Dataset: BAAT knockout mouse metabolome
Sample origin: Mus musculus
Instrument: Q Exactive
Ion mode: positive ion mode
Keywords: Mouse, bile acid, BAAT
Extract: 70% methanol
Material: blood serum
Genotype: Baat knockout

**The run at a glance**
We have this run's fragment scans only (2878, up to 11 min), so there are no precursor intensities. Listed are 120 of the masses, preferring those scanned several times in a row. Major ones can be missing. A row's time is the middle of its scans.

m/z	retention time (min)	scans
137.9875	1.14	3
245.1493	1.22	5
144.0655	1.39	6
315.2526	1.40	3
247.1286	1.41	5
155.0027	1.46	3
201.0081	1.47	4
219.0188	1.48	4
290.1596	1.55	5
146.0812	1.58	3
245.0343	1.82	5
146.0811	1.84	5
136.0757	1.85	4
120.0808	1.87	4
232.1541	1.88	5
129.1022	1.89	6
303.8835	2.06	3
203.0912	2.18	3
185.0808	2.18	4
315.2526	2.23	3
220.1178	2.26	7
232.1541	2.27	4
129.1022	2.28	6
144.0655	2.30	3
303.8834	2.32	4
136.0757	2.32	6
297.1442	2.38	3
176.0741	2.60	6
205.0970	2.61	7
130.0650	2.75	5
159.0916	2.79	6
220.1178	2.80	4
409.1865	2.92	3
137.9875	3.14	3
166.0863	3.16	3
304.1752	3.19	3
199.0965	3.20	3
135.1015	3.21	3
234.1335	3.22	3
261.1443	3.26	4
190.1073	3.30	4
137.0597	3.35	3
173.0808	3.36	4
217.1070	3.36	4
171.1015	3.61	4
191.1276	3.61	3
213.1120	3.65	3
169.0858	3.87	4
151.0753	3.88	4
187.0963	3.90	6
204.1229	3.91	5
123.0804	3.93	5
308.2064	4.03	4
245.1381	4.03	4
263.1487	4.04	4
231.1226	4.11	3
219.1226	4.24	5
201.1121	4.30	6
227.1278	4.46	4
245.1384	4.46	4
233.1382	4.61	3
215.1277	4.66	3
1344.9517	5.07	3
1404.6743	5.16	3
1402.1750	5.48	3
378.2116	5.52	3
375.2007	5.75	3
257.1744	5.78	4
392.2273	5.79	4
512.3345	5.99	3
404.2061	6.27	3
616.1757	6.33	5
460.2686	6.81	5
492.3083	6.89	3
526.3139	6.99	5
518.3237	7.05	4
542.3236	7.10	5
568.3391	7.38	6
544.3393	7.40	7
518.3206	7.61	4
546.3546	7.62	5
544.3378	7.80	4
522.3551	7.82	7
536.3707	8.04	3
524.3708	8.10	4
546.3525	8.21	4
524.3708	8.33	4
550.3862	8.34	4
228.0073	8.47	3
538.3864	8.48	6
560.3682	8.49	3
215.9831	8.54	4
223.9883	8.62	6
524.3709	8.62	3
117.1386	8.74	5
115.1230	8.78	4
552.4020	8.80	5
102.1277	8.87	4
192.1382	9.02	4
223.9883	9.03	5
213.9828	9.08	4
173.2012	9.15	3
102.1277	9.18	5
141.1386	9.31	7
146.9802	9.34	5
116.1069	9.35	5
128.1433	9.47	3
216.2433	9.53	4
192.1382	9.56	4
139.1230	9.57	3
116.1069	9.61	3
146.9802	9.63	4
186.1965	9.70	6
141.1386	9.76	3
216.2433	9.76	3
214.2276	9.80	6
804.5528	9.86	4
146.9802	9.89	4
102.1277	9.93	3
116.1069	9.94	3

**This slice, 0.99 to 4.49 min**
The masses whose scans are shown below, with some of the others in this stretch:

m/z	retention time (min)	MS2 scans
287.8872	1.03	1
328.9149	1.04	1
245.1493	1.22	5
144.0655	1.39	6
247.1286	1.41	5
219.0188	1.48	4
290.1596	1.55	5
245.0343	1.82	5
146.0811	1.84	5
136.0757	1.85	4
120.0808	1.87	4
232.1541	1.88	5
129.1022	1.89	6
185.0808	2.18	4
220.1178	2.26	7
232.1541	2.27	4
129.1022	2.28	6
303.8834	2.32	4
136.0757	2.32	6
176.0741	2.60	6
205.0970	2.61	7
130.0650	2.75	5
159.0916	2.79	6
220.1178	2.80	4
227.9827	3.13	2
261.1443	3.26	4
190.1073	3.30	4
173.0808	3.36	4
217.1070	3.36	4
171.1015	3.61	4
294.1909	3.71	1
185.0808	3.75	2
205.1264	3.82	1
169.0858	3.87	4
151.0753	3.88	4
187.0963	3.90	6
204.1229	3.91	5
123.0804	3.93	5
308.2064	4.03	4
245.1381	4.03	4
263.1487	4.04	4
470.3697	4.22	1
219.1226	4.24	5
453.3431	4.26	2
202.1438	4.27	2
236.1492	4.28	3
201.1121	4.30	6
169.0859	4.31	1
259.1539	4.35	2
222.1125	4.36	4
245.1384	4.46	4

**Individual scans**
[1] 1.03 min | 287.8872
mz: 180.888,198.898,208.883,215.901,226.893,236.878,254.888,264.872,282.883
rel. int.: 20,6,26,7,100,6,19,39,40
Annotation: Likely inorganic or metal-containing ion.

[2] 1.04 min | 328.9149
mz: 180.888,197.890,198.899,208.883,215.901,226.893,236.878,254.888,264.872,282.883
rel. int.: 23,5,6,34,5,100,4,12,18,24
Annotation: Likely inorganic or metal-containing ion.

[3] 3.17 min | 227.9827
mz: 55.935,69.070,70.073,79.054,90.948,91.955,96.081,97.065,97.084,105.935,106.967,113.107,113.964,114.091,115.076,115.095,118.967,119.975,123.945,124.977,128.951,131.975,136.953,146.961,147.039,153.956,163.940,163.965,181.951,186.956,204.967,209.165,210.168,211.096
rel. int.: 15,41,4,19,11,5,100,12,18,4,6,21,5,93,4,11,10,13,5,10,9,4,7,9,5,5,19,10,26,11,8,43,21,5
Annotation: Likely inorganic or metal-containing ion. This scan alone may not settle the call.

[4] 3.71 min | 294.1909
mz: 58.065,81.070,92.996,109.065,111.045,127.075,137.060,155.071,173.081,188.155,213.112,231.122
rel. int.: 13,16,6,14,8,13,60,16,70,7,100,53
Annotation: Likely formula C13H24O6 ([M+NH4]+, ion C13H28NO6+).
Assigned peaks: 81.070 = C6H9+ | 109.065 = C7H9O+ | 111.045 = C6H7O2+ | 127.075 = C7H11O2+ | 137.060 = C8H9O2+ | 155.071 = C8H11O3+ | 213.112 = C11H17O4+ | 231.122 = C11H19O5+

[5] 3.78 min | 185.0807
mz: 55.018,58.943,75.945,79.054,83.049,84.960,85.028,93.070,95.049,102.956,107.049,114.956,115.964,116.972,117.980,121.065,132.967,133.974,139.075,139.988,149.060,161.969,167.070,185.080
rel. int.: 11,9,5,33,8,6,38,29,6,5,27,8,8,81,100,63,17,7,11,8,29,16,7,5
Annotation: The ion is C9H13O4+.
Assigned peaks: 55.018 = C3H3O+ (C6H10O3 lost) | 79.054 = C6H7+ (C3H6O4 lost) | 83.049 = C5H7O+ (C4H6O3 lost) | 85.028 = C4H5O2+ (C5H8O2 lost) | 93.070 = C7H9+ (C2H4O4 lost) | 95.049 = C6H7O+ (C3H6O3 lost) | 107.049 = C7H7O+ (C2H6O3 lost) | 121.065 = C8H9O+ (CH2O2 + H2O lost) | 139.075 = C8H11O2+ (CH2O2 lost) | 149.060 = C9H9O2+ (2 H2O lost) | 167.070 = C9H11O3+ (H2O lost) | 185.080 = C9H13O4+ precursor

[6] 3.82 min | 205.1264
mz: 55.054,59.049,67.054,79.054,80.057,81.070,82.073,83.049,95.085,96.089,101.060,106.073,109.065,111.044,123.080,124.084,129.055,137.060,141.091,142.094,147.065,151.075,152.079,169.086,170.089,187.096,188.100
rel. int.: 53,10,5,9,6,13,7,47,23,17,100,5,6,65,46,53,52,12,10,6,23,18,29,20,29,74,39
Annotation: Likely formula C9H14O4 ([M+NH4]+, ion C9H18NO4+). The selected precursor is its M+1 isotope peak.

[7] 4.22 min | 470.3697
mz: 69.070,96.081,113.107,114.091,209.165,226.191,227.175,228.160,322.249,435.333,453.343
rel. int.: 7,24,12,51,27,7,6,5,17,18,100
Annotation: Tentatively O=C1CCCCCNC(=O)CCCCCNC(=O)CCCCCNC(=O)CCCCCN1 (C24H44N4O4, [M+NH4]+).
Structure candidates for C24H44N4O4 [M+NH4]+, most likely first: O=C1CCCCCNC(=O)CCCCCNC(=O)CCCCCNC(=O)CCCCCN1 (0.62) | something else (0.38)
Assigned peaks: 69.070 = C5H9+ | 96.081 = C6H10N+ | 113.107 = C6H13N2+ | 114.091 = C6H12NO+ | 209.165 = C12H21N2O+ | 226.191 = C12H24N3O+ | 227.175 = C12H23N2O2+ | 228.160 = C12H22NO3+ | 322.249 = C18H32N3O2+ (C6H16N2O2 lost) | 435.333 = C24H43N4O3+ (H2O + NH3 lost) | 453.343 = C24H45N4O4+ (NH3 lost)

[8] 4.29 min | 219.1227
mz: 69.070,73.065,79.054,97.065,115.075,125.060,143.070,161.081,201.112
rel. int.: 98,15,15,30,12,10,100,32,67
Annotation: Likely formula C10H18O5 ([M+H]+, ion C10H19O5+).
Structure candidates for C10H18O5 [M+H]+, most likely first: 7-(3-hydroxypropoxy)-7-oxoheptanoic acid, O=C(O)CCCCCC(=O)OCCCO (in silico) (0.14) | CC(O)COC(=O)CCCCCC(=O)O (in silico) (0.03) | something else (0.83)
Assigned peaks: 69.070 = C5H9+ (C5H10O5 lost) | 73.065 = C4H9O+ (C6H10O4 lost) | 79.054 = C6H7+ | 97.065 = C6H9O+ (C4H10O4 lost) | 115.075 = C6H11O2+ (C4H8O3 lost) | 125.060 = C7H9O2+ | 143.070 = C7H11O3+ (C3H8O2 lost) | 161.081 = C7H13O4+ (C3H6O lost) | 201.112 = C10H17O4+ (H2O lost)

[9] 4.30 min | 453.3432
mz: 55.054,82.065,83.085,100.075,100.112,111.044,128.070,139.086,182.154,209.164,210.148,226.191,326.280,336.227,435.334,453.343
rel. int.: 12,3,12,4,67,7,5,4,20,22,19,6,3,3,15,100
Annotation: Appears at about the same time as scan 7, and the two masses fit one molecule, C24H44N4O4, as [M+NH4]+ there and [M+H]+ here. So this ion is probably C24H45N4O4+.
Assigned peaks: 55.054 = C4H7+ | 82.065 = C5H8N+ | 83.085 = C6H11+ | 100.075 = C5H10NO+ | 100.112 = C6H14N+ | 111.044 = C6H7O2+ | 128.070 = C6H10NO2+ | 139.086 = C7H11N2O+ | 182.154 = C11H20NO+ | 209.164 = C12H21N2O+ | 210.148 = C12H20NO2+ | 226.191 = C12H24N3O+ | 326.280 = C18H36N3O2+ (C6H9NO2 lost) | 336.227 = C18H30N3O3+ (C6H15NO lost) | 453.343 = C24H45N4O4+ precursor

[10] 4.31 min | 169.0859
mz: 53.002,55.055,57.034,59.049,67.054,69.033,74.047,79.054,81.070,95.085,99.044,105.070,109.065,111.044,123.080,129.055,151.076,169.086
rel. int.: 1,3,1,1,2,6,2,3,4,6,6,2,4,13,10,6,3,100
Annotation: The ion is C9H13O3+.
Assigned peaks: 53.002 = C3HO+ (C6H12O2 lost) | 55.055 = C4H7+ (C5H6O3 lost) | 57.034 = C3H5O+ (C6H8O2 lost) | 59.049 = C3H7O+ (C6H6O2 lost) | 67.054 = C5H7+ (C4H6O3 lost) | 69.033 = C4H5O+ (C5H8O2 lost) | 79.054 = C6H7+ (C3H6O3 lost) | 81.070 = C6H9+ (C3H4O3 lost) | 95.085 = C7H11+ (C2H2O3 lost) | 99.044 = C5H7O2+ (C4H6O lost) | 105.070 = C8H9+ (CH2O2 + H2O lost) | 109.065 = C7H9O+ (C2H4O2 lost) | 111.044 = C6H7O2+ (C3H6O lost) | 123.080 = C8H11O+ (CH2O2 lost) | 129.055 = C6H9O3+ (C3H4 lost) | 151.076 = C9H11O2+ (H2O lost) | 169.086 = C9H13O3+ precursor

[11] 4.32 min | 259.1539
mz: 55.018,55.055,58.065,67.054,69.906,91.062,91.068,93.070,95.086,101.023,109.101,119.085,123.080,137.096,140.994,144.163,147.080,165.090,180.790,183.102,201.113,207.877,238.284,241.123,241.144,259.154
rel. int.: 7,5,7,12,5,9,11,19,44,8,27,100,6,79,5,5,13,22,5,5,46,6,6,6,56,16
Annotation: Likely formula C13H22O5 ([M+H]+, ion C13H23O5+).
Structure candidates for C13H22O5 [M+H]+, most likely first: O=C(CC(C(=O)O)C1CCCCC1)OCCCO (in silico) (0.11) | O=C(O)CCCCCCC=CC(=O)OCCCO (in silico) (0.07) | something else (0.82)
Assigned peaks: 55.018 = C3H3O+ | 55.055 = C4H7+ | 67.054 = C5H7+ (C8H16O5 lost) | 93.070 = C7H9+ (C6H14O5 lost) | 95.086 = C7H11+ (C6H12O5 lost) | 101.023 = C4H5O3+ (C9H18O2 lost) | 109.101 = C8H13+ (C5H10O5 lost) | 119.085 = C9H11+ | 123.080 = C8H11O+ (C5H12O4 lost) | 137.096 = C9H13O+ (C4H10O4 lost) | 147.080 = C10H11O+ | 165.090 = C10H13O2+ | 183.102 = C10H15O3+ (C3H8O2 lost) | 201.113 = C10H17O4+ (C3H6O lost) | 241.144 = C13H21O4+ (H2O lost) | 259.154 = C13H23O5+ precursor

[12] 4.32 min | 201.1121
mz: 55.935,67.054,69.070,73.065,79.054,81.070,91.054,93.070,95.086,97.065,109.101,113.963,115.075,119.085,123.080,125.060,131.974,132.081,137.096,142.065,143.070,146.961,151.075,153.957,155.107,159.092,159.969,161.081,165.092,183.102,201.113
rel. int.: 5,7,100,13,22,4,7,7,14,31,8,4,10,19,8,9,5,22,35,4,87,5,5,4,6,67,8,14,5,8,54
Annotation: The ion is C10H17O4+. May be an in-source fragment.
Assigned peaks: 67.054 = C5H7+ (C5H10O4 lost) | 69.070 = C5H9+ (C5H8O4 lost) | 73.065 = C4H9O+ (C6H8O3 lost) | 79.054 = C6H7+ (C4H10O4 lost) | 81.070 = C6H9+ (C4H8O4 lost) | 91.054 = C7H7+ | 93.070 = C7H9+ (C3H8O4 lost) | 95.086 = C7H11+ (C3H6O4 lost) | 97.065 = C6H9O+ (C4H8O3 lost) | 109.101 = C8H13+ (C2H4O4 lost) | 115.075 = C6H11O2+ (C4H6O2 lost) | 119.085 = C9H11+ | 123.080 = C8H11O+ (C2H6O3 lost) | 125.060 = C7H9O2+ (C3H8O2 lost) | 137.096 = C9H13O+ (CH2O2 + H2O lost) | 143.070 = C7H11O3+ (C3H6O lost) | 151.075 = C9H11O2+ | 155.107 = C9H15O2+ (CH2O2 lost) | 161.081 = C7H13O4+ (C3H4 lost) | 165.092 = C10H13O2+ (2 H2O lost) | 183.102 = C10H15O3+ (H2O lost) | 201.113 = C10H17O4+ precursor

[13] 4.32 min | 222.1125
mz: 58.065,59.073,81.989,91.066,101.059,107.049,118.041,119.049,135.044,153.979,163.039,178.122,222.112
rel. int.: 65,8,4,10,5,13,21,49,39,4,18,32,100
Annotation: The ion is C12H16NO3+.
Assigned peaks: 58.065 = C3H8N+ (C9H8O3 lost) | 101.059 = C5H9O2+ (C7H7NO lost) | 107.049 = C7H7O+ (C5H9NO2 lost) | 118.041 = C8H6O+• | 119.049 = C8H7O+ (C4H9NO2 lost) | 135.044 = C8H7O2+ (C4H9NO lost) | 163.039 = C9H7O3+ (C3H9N lost) | 178.122 = C11H16NO+ (CO2 lost) | 222.112 = C12H16NO3+ precursor

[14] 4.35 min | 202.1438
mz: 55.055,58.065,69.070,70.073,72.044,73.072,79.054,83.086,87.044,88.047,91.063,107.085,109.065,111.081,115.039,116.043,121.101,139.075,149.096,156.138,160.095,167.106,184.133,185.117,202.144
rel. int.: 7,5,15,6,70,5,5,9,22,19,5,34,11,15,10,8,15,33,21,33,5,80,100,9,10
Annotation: The ion is C10H20NO3+.
Assigned peaks: 55.055 = C4H7+ (C6H13NO3 lost) | 58.065 = C3H8N+ (C7H12O3 lost) | 69.070 = C5H9+ (C5H11NO3 lost) | 72.044 = C3H6NO+ (C7H14O2 lost) | 79.054 = C6H7+ | 83.086 = C6H11+ (C4H9NO3 lost) | 87.044 = C4H7O2+ (C6H13NO lost) | 107.085 = C8H11+ | 109.065 = C7H9O+ | 111.081 = C7H11O+ (C3H9NO2 lost) | 115.039 = C5H7O3+ (C5H13N lost) | 121.101 = C9H13+ | 139.075 = C8H11O2+ | 149.096 = C10H13O+ (2 H2O + NH3 lost) | 156.138 = C9H18NO+ (CH2O2 lost) | 167.106 = C10H15O2+ (H2O + NH3 lost) | 184.133 = C10H18NO2+ (H2O lost) | 185.117 = C10H17O3+ (NH3 lost) | 202.144 = C10H20NO3+ precursor

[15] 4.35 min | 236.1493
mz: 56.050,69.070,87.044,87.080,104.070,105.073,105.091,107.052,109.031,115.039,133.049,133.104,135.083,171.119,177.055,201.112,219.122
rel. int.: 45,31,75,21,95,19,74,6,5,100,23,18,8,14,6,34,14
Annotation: Comes out with scan 8, and together they fit one molecule, C10H18O5, as [M+H]+ there and [M+NH4]+ here. So this ion is probably C10H22NO5+.
Assigned peaks: 69.070 = C5H9+ (C5H13NO5 lost) | 87.044 = C4H7O2+ (C6H15NO3 lost) | 87.080 = C5H11O+ (C5H11NO4 lost) | 105.091 = C5H13O2+ (C5H9NO3 lost) | 115.039 = C5H7O3+ | 133.049 = C5H9O4+ (C5H13NO lost) | 201.112 = C10H17O4+ (H2O + NH3 lost) | 219.122 = C10H19O5+ (NH3 lost)

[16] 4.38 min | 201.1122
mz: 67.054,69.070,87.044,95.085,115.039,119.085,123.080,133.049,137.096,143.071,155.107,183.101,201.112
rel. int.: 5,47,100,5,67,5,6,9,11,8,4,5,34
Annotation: The ion is C10H17O4+. May be an in-source fragment.
Assigned peaks: 67.054 = C5H7+ (C5H10O4 lost) | 69.070 = C5H9+ (C5H8O4 lost) | 87.044 = C4H7O2+ (C6H10O2 lost) | 95.085 = C7H11+ (C3H6O4 lost) | 115.039 = C5H7O3+ (C5H10O lost) | 119.085 = C9H11+ | 123.080 = C8H11O+ (C2H6O3 lost) | 133.049 = C5H9O4+ (C5H8 lost) | 137.096 = C9H13O+ (CH2O2 + H2O lost) | 143.071 = C7H11O3+ (C3H6O lost) | 155.107 = C9H15O2+ (CH2O2 lost) | 183.101 = C10H15O3+ (H2O lost) | 201.112 = C10H17O4+ precursor

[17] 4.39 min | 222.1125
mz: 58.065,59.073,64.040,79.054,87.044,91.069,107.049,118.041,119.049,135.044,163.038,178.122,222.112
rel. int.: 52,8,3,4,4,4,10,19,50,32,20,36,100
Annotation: The ion is C12H16NO3+.
Assigned peaks: 58.065 = C3H8N+ (C9H8O3 lost) | 64.040 = CH6NO2+ (C11H10O lost) | 79.054 = C6H7+ (C6H9NO3 lost) | 87.044 = C4H7O2+ (C8H9NO lost) | 107.049 = C7H7O+ (C5H9NO2 lost) | 118.041 = C8H6O+• | 119.049 = C8H7O+ (C4H9NO2 lost) | 135.044 = C8H7O2+ (C4H9NO lost) | 163.038 = C9H7O3+ (C3H9N lost) | 178.122 = C11H16NO+ (CO2 lost) | 222.112 = C12H16NO3+ precursor

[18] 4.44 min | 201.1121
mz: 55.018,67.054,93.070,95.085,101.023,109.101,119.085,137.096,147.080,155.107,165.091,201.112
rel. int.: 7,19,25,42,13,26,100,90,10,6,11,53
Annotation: Level 3: related to the [M+H]+ ion of Azelaic acid, O=C(O)CCCCCCCC(=O)O, with +C (+12.0000 Da). (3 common, 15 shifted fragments) That gives C10H16O4 ([M+H]+). The formula is firmer than the structure.
Assigned peaks: 55.018 = C3H3O+ (C7H14O3 lost) | 67.054 = C5H7+ (C5H10O4 lost) | 93.070 = C7H9+ (C3H8O4 lost) | 95.085 = C7H11+ (C3H6O4 lost) | 109.101 = C8H13+ (C2H4O4 lost) | 119.085 = C9H11+ | 137.096 = C9H13O+ (CH2O2 + H2O lost) | 147.080 = C10H11O+ (3 H2O lost) | 155.107 = C9H15O2+ (CH2O2 lost) | 165.091 = C10H13O2+ (2 H2O lost) | 201.112 = C10H17O4+ precursor

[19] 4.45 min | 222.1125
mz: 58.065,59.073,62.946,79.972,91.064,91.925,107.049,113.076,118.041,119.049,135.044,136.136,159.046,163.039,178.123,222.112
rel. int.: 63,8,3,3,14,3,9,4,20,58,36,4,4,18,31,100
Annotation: The ion is C12H16NO3+.
Assigned peaks: 58.065 = C3H8N+ (C9H8O3 lost) | 107.049 = C7H7O+ (C5H9NO2 lost) | 118.041 = C8H6O+• | 119.049 = C8H7O+ (C4H9NO2 lost) | 135.044 = C8H7O2+ (C4H9NO lost) | 163.039 = C9H7O3+ (C3H9N lost) | 178.123 = C11H16NO+ (CO2 lost) | 222.112 = C12H16NO3+ precursor

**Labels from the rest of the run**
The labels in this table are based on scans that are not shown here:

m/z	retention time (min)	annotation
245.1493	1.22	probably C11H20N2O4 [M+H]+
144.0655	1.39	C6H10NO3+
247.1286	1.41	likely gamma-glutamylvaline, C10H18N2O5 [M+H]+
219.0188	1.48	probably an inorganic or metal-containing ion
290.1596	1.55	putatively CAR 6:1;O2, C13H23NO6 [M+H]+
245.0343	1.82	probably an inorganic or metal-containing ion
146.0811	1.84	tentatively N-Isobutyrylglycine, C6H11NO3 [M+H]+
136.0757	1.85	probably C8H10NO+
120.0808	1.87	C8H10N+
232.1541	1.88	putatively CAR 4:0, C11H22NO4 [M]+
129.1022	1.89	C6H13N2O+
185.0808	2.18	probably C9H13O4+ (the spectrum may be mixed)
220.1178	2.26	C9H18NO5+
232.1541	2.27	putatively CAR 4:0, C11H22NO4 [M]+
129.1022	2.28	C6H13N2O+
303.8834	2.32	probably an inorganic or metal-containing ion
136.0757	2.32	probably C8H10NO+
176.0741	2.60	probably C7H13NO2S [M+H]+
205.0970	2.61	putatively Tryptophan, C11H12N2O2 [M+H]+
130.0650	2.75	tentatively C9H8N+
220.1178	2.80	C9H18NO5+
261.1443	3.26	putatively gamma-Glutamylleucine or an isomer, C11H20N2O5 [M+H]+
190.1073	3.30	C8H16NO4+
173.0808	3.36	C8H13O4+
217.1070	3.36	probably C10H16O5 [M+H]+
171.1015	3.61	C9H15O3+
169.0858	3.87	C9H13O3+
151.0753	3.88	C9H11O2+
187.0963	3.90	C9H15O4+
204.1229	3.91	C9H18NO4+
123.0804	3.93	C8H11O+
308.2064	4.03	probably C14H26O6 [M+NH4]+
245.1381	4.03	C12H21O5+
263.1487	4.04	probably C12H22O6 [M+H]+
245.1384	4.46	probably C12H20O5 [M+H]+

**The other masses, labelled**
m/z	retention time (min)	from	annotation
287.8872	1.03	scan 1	probably an inorganic or metal-containing ion
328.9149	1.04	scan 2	probably an inorganic or metal-containing ion
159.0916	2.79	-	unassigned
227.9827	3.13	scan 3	probably an inorganic or metal-containing ion
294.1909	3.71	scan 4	probably C13H24O6 [M+NH4]+
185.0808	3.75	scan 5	C9H13O4+
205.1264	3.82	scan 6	perhaps an isotope peak of C9H18NO4+
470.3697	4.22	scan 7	tentatively O=C1CCCCCNC(=O)CCCCCNC(=O)CCCCCNC(=O)CCCCCN1, C24H44N4O4 [M+NH4]+, usually a lab contaminant
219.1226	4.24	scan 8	probably C10H18O5 [M+H]+
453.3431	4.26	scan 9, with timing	probably [M+H]+ of the molecule that gives 470.3697 (tentatively O=C1CCCCCNC(=O)CCCCCNC(=O)CCCCCNC(=O)CCCCCN1), usually a lab contaminant
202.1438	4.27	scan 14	C10H20NO3+
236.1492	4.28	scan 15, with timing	probably [M+NH4]+ of the molecule that gives 219.1226 (C10H18O5)
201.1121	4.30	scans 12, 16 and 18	probably C10H16O4 [M+H]+
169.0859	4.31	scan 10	C9H13O3+
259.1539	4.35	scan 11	probably C13H22O5 [M+H]+
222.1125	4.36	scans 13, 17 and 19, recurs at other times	C12H16NO3+ (perhaps background, or a peak's tail)

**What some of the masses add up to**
- At 4.22 min, 2 masses probably come from one molecule, tentatively O=C1CCCCCNC(=O)CCCCCNC(=O)CCCCCNC(=O)CCCCCN1 (C24H44N4O4), usually a lab contaminant: 470.3697 [M+NH4]+ and 453.3431 [M+H]+.
- At 4.24 min, 2 masses probably come from one molecule, C10H18O5: 219.1226 [M+H]+ and 236.1492 [M+NH4]+.